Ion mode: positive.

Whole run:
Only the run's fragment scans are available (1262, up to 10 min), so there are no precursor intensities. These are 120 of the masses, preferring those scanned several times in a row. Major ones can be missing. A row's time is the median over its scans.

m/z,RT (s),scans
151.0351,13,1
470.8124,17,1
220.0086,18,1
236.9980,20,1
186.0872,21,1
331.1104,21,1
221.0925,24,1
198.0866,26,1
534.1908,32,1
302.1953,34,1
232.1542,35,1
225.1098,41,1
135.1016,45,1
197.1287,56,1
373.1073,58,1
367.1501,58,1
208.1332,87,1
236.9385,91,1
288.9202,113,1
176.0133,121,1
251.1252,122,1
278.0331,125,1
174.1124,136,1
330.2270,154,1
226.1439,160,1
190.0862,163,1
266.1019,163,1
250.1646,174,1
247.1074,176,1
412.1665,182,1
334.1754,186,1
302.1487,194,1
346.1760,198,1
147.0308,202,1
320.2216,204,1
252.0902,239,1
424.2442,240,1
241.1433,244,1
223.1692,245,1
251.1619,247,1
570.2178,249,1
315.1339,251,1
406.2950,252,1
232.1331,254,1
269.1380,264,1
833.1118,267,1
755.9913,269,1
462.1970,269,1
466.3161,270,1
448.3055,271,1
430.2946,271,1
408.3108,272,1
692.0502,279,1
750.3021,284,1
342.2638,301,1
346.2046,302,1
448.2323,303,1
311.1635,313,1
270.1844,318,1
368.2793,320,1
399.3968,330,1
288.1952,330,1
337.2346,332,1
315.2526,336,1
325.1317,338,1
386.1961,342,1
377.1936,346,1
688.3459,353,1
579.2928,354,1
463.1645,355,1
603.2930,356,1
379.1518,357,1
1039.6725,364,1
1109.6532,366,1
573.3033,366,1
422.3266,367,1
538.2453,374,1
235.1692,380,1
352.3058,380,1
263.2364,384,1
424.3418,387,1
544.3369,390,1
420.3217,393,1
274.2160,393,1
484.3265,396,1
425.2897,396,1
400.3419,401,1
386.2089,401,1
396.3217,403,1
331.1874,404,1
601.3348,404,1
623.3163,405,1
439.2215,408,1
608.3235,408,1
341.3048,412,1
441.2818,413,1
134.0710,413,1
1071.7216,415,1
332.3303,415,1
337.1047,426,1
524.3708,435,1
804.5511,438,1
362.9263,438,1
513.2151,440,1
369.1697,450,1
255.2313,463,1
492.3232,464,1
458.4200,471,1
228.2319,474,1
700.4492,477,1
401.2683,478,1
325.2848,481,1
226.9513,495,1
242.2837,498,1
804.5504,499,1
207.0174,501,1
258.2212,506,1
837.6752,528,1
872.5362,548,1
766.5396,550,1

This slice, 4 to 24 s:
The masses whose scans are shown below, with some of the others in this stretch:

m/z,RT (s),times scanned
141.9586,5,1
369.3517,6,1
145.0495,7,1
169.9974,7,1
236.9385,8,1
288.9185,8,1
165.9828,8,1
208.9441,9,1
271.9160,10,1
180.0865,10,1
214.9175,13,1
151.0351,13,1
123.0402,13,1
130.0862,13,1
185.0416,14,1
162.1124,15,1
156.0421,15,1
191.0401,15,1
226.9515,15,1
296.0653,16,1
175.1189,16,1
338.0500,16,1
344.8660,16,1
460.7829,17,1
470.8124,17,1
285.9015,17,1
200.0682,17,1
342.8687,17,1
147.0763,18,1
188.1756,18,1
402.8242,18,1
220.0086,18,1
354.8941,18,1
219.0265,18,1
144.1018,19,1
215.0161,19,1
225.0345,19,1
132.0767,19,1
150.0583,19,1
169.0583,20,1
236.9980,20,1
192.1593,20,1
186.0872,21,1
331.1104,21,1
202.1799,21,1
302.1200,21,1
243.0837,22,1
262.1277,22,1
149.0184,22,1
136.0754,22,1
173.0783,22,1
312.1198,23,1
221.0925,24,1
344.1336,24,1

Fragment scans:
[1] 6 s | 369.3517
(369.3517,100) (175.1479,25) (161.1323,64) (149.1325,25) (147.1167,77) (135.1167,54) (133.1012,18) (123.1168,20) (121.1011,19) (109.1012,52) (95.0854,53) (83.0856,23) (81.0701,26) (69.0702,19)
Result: Composition C27H45+; not identified further. Class: Steroids and steroid derivatives.
Peak assignments: 369.3517 C27H45+ precursor | 175.1479 C13H19+ | 161.1323 C12H17+ | 149.1325 C11H17+ | 147.1167 C11H15+ | 135.1167 C10H15+ | 133.1012 C10H13+ | 123.1168 C9H15+ | 121.1011 C9H13+ | 109.1012 C8H13+ | 95.0854 C7H11+ | 83.0856 C6H11+ | 81.0701 C6H9+ | 69.0702 C5H9+

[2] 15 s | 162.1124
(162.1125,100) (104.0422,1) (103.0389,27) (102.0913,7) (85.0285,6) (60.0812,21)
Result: Composition C7H16NO3+; not identified further.
Peak assignments: 162.1125 C7H16NO3+ precursor | 103.0389 C4H7O3+ (C3H9N lost) | 102.0913 C5H12NO+ (C2H4O2 lost) | 85.0285 C4H5O2+ | 60.0812 C3H10N+

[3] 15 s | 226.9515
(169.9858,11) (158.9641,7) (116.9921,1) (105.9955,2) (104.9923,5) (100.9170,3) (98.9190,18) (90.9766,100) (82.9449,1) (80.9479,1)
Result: Likely salt cluster ion.

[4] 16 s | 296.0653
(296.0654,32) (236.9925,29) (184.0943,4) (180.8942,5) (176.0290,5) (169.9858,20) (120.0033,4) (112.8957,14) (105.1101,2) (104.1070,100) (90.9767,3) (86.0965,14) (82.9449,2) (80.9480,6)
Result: Likely Glycero-3-phosphocholine, C[N+](C)(C)CCOP(=O)([O-])OCC(O)CO (C8H20NO6P, [M+K]+).
Structure candidates for C8H20NO6P [M+K]+, most likely first: Glycero-3-phosphocholine, C[N+](C)(C)CCOP(=O)([O-])OCC(O)CO 80% | not listed 20%
Peak assignments: 296.0654 C8H20KNO6P+ precursor | 236.9925 C5H11KO6P+ from *CCOP(=O)([O-])OCC(O)CO | 104.1070 C5H14NO+ choline | 86.0965 C5H12N+

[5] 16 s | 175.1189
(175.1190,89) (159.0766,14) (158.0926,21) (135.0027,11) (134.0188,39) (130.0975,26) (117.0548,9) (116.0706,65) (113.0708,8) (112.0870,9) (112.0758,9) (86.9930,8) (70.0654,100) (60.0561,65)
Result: C6H14N4O2, [M+H]+: Arginine or an isomer (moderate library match). N(CCCC(N)C(=O)O)C(=N)N. (Organic acids and derivatives > Carboxylic acids and derivatives).
Peak assignments: 175.1190 C6H15N4O2+ precursor | 158.0926 C6H12N3O2+ (NH3 lost) | 130.0975 C5H12N3O+ (CH3NO lost) | 116.0706 C5H10NO2+ (CH5N3 lost) | 113.0708 C5H9N2O+ (CH6N2O lost) | 112.0870 C5H10N3+ (CH5NO2 lost) | 70.0654 C4H8N+

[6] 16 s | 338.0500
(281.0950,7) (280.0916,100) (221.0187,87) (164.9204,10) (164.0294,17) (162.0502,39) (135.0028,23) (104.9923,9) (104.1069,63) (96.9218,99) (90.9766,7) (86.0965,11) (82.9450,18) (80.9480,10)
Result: Low-mass fragments fit 104.1069 C5H14NO+, 86.0965 C5H12N+. Formula: undetermined. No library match.

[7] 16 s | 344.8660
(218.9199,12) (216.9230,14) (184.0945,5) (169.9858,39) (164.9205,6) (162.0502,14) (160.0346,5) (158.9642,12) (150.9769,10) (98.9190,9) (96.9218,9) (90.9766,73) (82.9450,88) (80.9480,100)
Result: Likely inorganic or metal-containing ion.

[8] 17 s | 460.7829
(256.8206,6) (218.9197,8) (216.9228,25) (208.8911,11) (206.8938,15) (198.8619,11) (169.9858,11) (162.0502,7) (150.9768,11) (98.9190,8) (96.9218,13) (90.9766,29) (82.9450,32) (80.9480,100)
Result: Likely inorganic or metal-containing ion.

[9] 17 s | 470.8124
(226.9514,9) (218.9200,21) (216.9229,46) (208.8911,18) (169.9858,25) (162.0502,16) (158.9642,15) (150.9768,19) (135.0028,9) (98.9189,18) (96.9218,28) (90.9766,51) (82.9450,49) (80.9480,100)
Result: Likely inorganic or metal-containing ion.

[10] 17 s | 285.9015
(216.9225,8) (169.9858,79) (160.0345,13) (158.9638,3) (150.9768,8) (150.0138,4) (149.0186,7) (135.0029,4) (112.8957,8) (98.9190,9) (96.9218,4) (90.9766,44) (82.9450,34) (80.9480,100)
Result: Likely inorganic or metal-containing ion.

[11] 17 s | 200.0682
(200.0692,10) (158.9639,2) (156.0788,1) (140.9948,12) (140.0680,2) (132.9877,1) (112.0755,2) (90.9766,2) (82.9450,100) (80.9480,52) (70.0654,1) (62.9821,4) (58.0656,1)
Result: Composition C7H15KNO3+; not identified further. Another ion of the same compound would help confirm this. Much of the strong signal is not assigned to this ion.

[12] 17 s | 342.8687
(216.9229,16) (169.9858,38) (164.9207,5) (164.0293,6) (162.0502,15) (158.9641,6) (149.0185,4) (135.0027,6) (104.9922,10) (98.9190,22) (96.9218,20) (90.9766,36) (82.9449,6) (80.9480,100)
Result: Likely inorganic or metal-containing ion. This scan alone may not settle the call.

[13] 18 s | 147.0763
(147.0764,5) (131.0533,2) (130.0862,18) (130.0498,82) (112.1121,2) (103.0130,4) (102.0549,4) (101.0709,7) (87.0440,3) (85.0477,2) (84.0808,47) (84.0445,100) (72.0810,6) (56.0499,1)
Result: Level 2: Glutamine | C5H10N2O3 | [M+H]+ | N=C(O)CCC(N)C(=O)O. Class: Carboxylic acids and derivatives.
Peak assignments: 147.0764 C5H11N2O3+ precursor | 130.0498 C5H8NO3+ (NH3 lost) | 102.0549 C4H8NO2+ (CH3NO lost) | 101.0709 C4H9N2O+ (CH2O2 lost) | 84.0445 C4H6NO+ (CH5NO2 lost) | 56.0499 C3H6N+ (C2H5NO3 lost)

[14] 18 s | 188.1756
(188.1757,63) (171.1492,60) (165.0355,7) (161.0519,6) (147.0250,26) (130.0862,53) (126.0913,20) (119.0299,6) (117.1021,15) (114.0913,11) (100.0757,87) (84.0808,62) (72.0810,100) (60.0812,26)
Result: Tentative: N1-Acetylspermidine (C9H21N3O, [M+H]+), CC(=O)NCCCNCCCCN, or a close isomer. (Organic acids and derivatives > Carboximidic acids and derivatives).
Peak assignments: 188.1757 C9H22N3O+ precursor | 171.1492 C9H19N2O+ (NH3 lost) | 117.1021 C5H13N2O+ (C4H9N lost) | 114.0913 C6H12NO+ (C3H10N2 lost) | 100.0757 C5H10NO+ (C4H12N2 lost) | 84.0808 C5H10N+ | 72.0810 C4H10N+

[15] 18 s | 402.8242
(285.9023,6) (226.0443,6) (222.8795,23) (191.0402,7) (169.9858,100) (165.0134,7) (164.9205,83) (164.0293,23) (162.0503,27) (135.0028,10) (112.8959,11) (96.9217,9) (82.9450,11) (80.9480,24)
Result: Likely inorganic or metal-containing ion.

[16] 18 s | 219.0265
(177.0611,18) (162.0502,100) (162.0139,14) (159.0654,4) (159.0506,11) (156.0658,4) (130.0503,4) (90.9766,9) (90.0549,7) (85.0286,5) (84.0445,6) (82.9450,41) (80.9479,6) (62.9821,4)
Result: Tentative composition C6H12KO6+. Another ion of the same compound would help confirm this. Much of the strong signal is not assigned to this ion.

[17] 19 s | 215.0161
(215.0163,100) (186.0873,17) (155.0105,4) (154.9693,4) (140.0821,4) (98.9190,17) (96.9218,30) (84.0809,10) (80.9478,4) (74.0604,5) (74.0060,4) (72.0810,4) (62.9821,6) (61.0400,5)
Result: Formula: undetermined. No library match.

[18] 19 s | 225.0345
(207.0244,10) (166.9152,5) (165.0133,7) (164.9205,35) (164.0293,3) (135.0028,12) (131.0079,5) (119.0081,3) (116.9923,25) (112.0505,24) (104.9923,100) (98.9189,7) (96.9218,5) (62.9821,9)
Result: Neutral losses: H2O to 207.0244. Formula: undetermined. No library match.

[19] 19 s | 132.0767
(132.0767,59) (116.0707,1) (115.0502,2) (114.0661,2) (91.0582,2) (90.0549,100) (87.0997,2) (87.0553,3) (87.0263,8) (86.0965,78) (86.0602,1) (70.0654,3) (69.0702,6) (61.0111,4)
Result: Likely Creatine, CN(CC(=O)O)C(=N)N (C4H9N3O2, [M+H]+). Class: Carboxylic acids and derivatives.
Structure candidates for C4H9N3O2 [M+H]+, most likely first: Creatine, CN(CC(=O)O)C(=N)N 88% | not listed 12%
Peak assignments: 132.0767 C4H10N3O2+ precursor | 90.0549 C3H8NO2+ (CH2N2 lost)

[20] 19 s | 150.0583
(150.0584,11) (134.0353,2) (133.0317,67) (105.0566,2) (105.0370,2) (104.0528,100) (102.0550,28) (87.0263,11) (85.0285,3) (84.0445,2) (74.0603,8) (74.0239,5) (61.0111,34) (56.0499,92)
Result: Methionine, C5H11NO2S, [M+H]+, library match (level 2). SMILES S(C)CCC(N)C(=O)O. Compound class: Organic acids and derivatives > Carboxylic acids and derivatives.
Peak assignments: 150.0584 C5H12NO2S+ precursor | 133.0317 C5H9O2S+ (NH3 lost) | 105.0370 C4H9OS+ (CH3NO lost) | 104.0528 C4H10NS+ (CH2O2 lost) | 102.0550 C4H8NO2+ (CH4S lost) | 87.0263 C4H7S+ (CH5NO2 lost) | 85.0285 C4H5O2+ | 84.0445 C4H6NO+ | 74.0603 C3H8NO+ (C2H4OS lost) | 74.0239 C2H4NO2+ (C3H8S lost) | 61.0111 C2H5S+ (C3H7NO2 lost) | 56.0499 C3H6N+ (C2H6O2S lost)

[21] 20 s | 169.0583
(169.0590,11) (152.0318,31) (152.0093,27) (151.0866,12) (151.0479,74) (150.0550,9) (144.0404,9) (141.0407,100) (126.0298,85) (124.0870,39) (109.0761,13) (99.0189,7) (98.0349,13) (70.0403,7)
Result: Elutes with scan 13, and together they fit one molecule, C5H10N2O3, as [M+H]+ there and [M+Na]+ here. That would make the ion C5H10N2NaO3+.

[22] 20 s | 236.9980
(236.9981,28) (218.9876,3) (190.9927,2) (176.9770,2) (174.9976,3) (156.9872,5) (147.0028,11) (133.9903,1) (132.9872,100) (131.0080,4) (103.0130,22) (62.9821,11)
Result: Formula candidates: C8H10ClO4S+, score 0.10. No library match.

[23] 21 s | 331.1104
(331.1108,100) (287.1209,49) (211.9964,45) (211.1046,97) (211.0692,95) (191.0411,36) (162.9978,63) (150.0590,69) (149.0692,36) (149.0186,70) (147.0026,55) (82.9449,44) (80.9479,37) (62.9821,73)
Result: Ion C11H20N2NaO8+, likely [M+Na]+ of C11H20N2O8; structure open. This scan alone may not settle the call.
Structure candidates for C11H20N2O8 [M+Na]+, most likely first: NC(=O)CCC(NC(C=O)C(O)C(O)C(O)CO)C(=O)O (in silico) 11% | NC(CCC(=O)NC(C=O)C(O)C(O)C(O)CO)C(=O)O 3% | not listed 86%
Peak assignments: 331.1108 C11H20N2NaO8+ precursor | 287.1209 C10H20N2NaO6+ (CO2 lost) | 211.1046 C8H16N2NaO3+ | 211.0692 C7H12N2NaO4+ | 162.9978 C3H3N2O6+ | 149.0692 C6H10N2NaO+ | 149.0186 C3H5N2O5+

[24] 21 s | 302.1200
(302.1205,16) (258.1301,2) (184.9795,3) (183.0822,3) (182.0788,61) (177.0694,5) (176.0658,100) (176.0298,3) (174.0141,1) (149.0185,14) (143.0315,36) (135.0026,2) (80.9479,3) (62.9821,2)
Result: Tentative composition C11H21NNaO7+.

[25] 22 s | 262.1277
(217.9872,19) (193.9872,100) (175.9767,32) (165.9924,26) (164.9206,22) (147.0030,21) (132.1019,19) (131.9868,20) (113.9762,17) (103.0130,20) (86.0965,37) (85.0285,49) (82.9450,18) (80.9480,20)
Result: Lipid: CAR 4:1;O2 (C11H19NO6, [M+H]+).
Peak assignments: 132.1019 C6H14NO2+ | 86.0965 C5H12N+ | 85.0285 C4H5O2+

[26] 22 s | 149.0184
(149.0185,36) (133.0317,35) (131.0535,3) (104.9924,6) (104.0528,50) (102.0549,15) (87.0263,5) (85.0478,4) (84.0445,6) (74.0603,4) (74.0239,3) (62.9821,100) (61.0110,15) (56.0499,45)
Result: Formula: undetermined. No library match.

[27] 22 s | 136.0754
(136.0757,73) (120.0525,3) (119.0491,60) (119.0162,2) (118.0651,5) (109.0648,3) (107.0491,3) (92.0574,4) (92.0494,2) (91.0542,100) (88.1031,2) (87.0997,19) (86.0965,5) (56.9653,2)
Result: Composition C8H10NO+; not identified further.
Peak assignments: 136.0757 C8H10NO+ precursor | 119.0491 C8H7O+ (NH3 lost) | 118.0651 C8H8N+ (H2O lost) | 91.0542 C7H7+ (CH3NO lost)

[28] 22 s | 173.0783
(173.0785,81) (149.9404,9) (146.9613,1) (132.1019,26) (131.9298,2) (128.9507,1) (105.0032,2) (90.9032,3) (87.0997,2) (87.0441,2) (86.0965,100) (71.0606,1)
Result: Likely inorganic or metal-containing ion. This scan alone may not settle the call.

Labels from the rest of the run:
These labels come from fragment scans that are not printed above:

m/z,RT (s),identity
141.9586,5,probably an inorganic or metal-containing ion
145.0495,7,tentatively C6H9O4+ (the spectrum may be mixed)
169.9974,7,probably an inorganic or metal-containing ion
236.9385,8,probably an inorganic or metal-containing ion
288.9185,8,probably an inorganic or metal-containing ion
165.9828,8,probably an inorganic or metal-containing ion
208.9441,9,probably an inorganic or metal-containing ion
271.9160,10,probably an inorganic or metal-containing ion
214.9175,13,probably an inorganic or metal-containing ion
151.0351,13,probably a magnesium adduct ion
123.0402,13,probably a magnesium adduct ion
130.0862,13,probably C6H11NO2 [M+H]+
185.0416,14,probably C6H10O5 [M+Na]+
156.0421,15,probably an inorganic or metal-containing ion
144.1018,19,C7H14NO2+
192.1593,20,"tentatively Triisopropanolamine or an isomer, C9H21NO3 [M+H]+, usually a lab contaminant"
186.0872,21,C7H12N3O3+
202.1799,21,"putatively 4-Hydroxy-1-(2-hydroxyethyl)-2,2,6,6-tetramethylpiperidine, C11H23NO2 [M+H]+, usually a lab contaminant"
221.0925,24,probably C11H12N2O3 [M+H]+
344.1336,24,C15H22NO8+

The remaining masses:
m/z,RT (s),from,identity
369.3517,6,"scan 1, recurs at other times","C27H45+ (perhaps background, or a peak's tail)"
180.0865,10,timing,probably [M+NH4]+ of the molecule that gives 185.0416 (C6H10O5)
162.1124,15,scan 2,C7H16NO3+
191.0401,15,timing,probably [M+2Na-H]+ of the molecule that gives 147.0763 (putatively Glutamine)
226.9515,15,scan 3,probably a salt cluster ion
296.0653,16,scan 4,"likely Glycero-3-phosphocholine, C8H20NO6P [M+K]+"
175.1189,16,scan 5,"tentatively Arginine or an isomer, C6H14N4O2 [M+H]+"
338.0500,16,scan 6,unknown
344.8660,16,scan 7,probably an inorganic or metal-containing ion
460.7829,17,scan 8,probably an inorganic or metal-containing ion
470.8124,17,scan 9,probably an inorganic or metal-containing ion
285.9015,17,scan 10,probably an inorganic or metal-containing ion
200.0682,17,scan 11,probably C7H15KNO3+ (the spectrum may be mixed)
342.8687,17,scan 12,probably an inorganic or metal-containing ion
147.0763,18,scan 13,"putatively Glutamine, C5H10N2O3 [M+H]+"
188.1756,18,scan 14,"tentatively N1-Acetylspermidine or an isomer, C9H21N3O [M+H]+"
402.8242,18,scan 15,probably an inorganic or metal-containing ion
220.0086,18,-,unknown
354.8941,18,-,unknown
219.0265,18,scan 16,tentatively C6H12KO6+ (the spectrum may be mixed)
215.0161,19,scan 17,unknown
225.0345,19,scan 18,unknown
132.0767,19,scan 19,"likely Creatine, C4H9N3O2 [M+H]+"
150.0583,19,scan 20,"putatively Methionine, C5H11NO2S [M+H]+"
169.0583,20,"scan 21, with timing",probably [M+Na]+ of the molecule that gives 147.0763 (putatively Glutamine)
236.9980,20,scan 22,unknown
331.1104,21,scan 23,probably C11H20N2O8 [M+Na]+
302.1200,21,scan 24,tentatively C11H21NNaO7+
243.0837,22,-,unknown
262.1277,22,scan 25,"CAR 4:1;O2, C11H19NO6 [M+H]+"
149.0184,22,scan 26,unknown
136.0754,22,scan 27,C8H10NO+
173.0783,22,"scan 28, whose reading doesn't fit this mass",unknown
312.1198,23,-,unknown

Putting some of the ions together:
- At 14 s, 2 masses probably come from one molecule, C6H10O5: 185.0416 [M+Na]+ and 180.0865 [M+NH4]+.
- At 18 s, 3 masses probably come from one molecule, putatively Glutamine (C5H10N2O3): 147.0763 [M+H]+, 169.0583 [M+Na]+ and 191.0401 [M+2Na-H]+.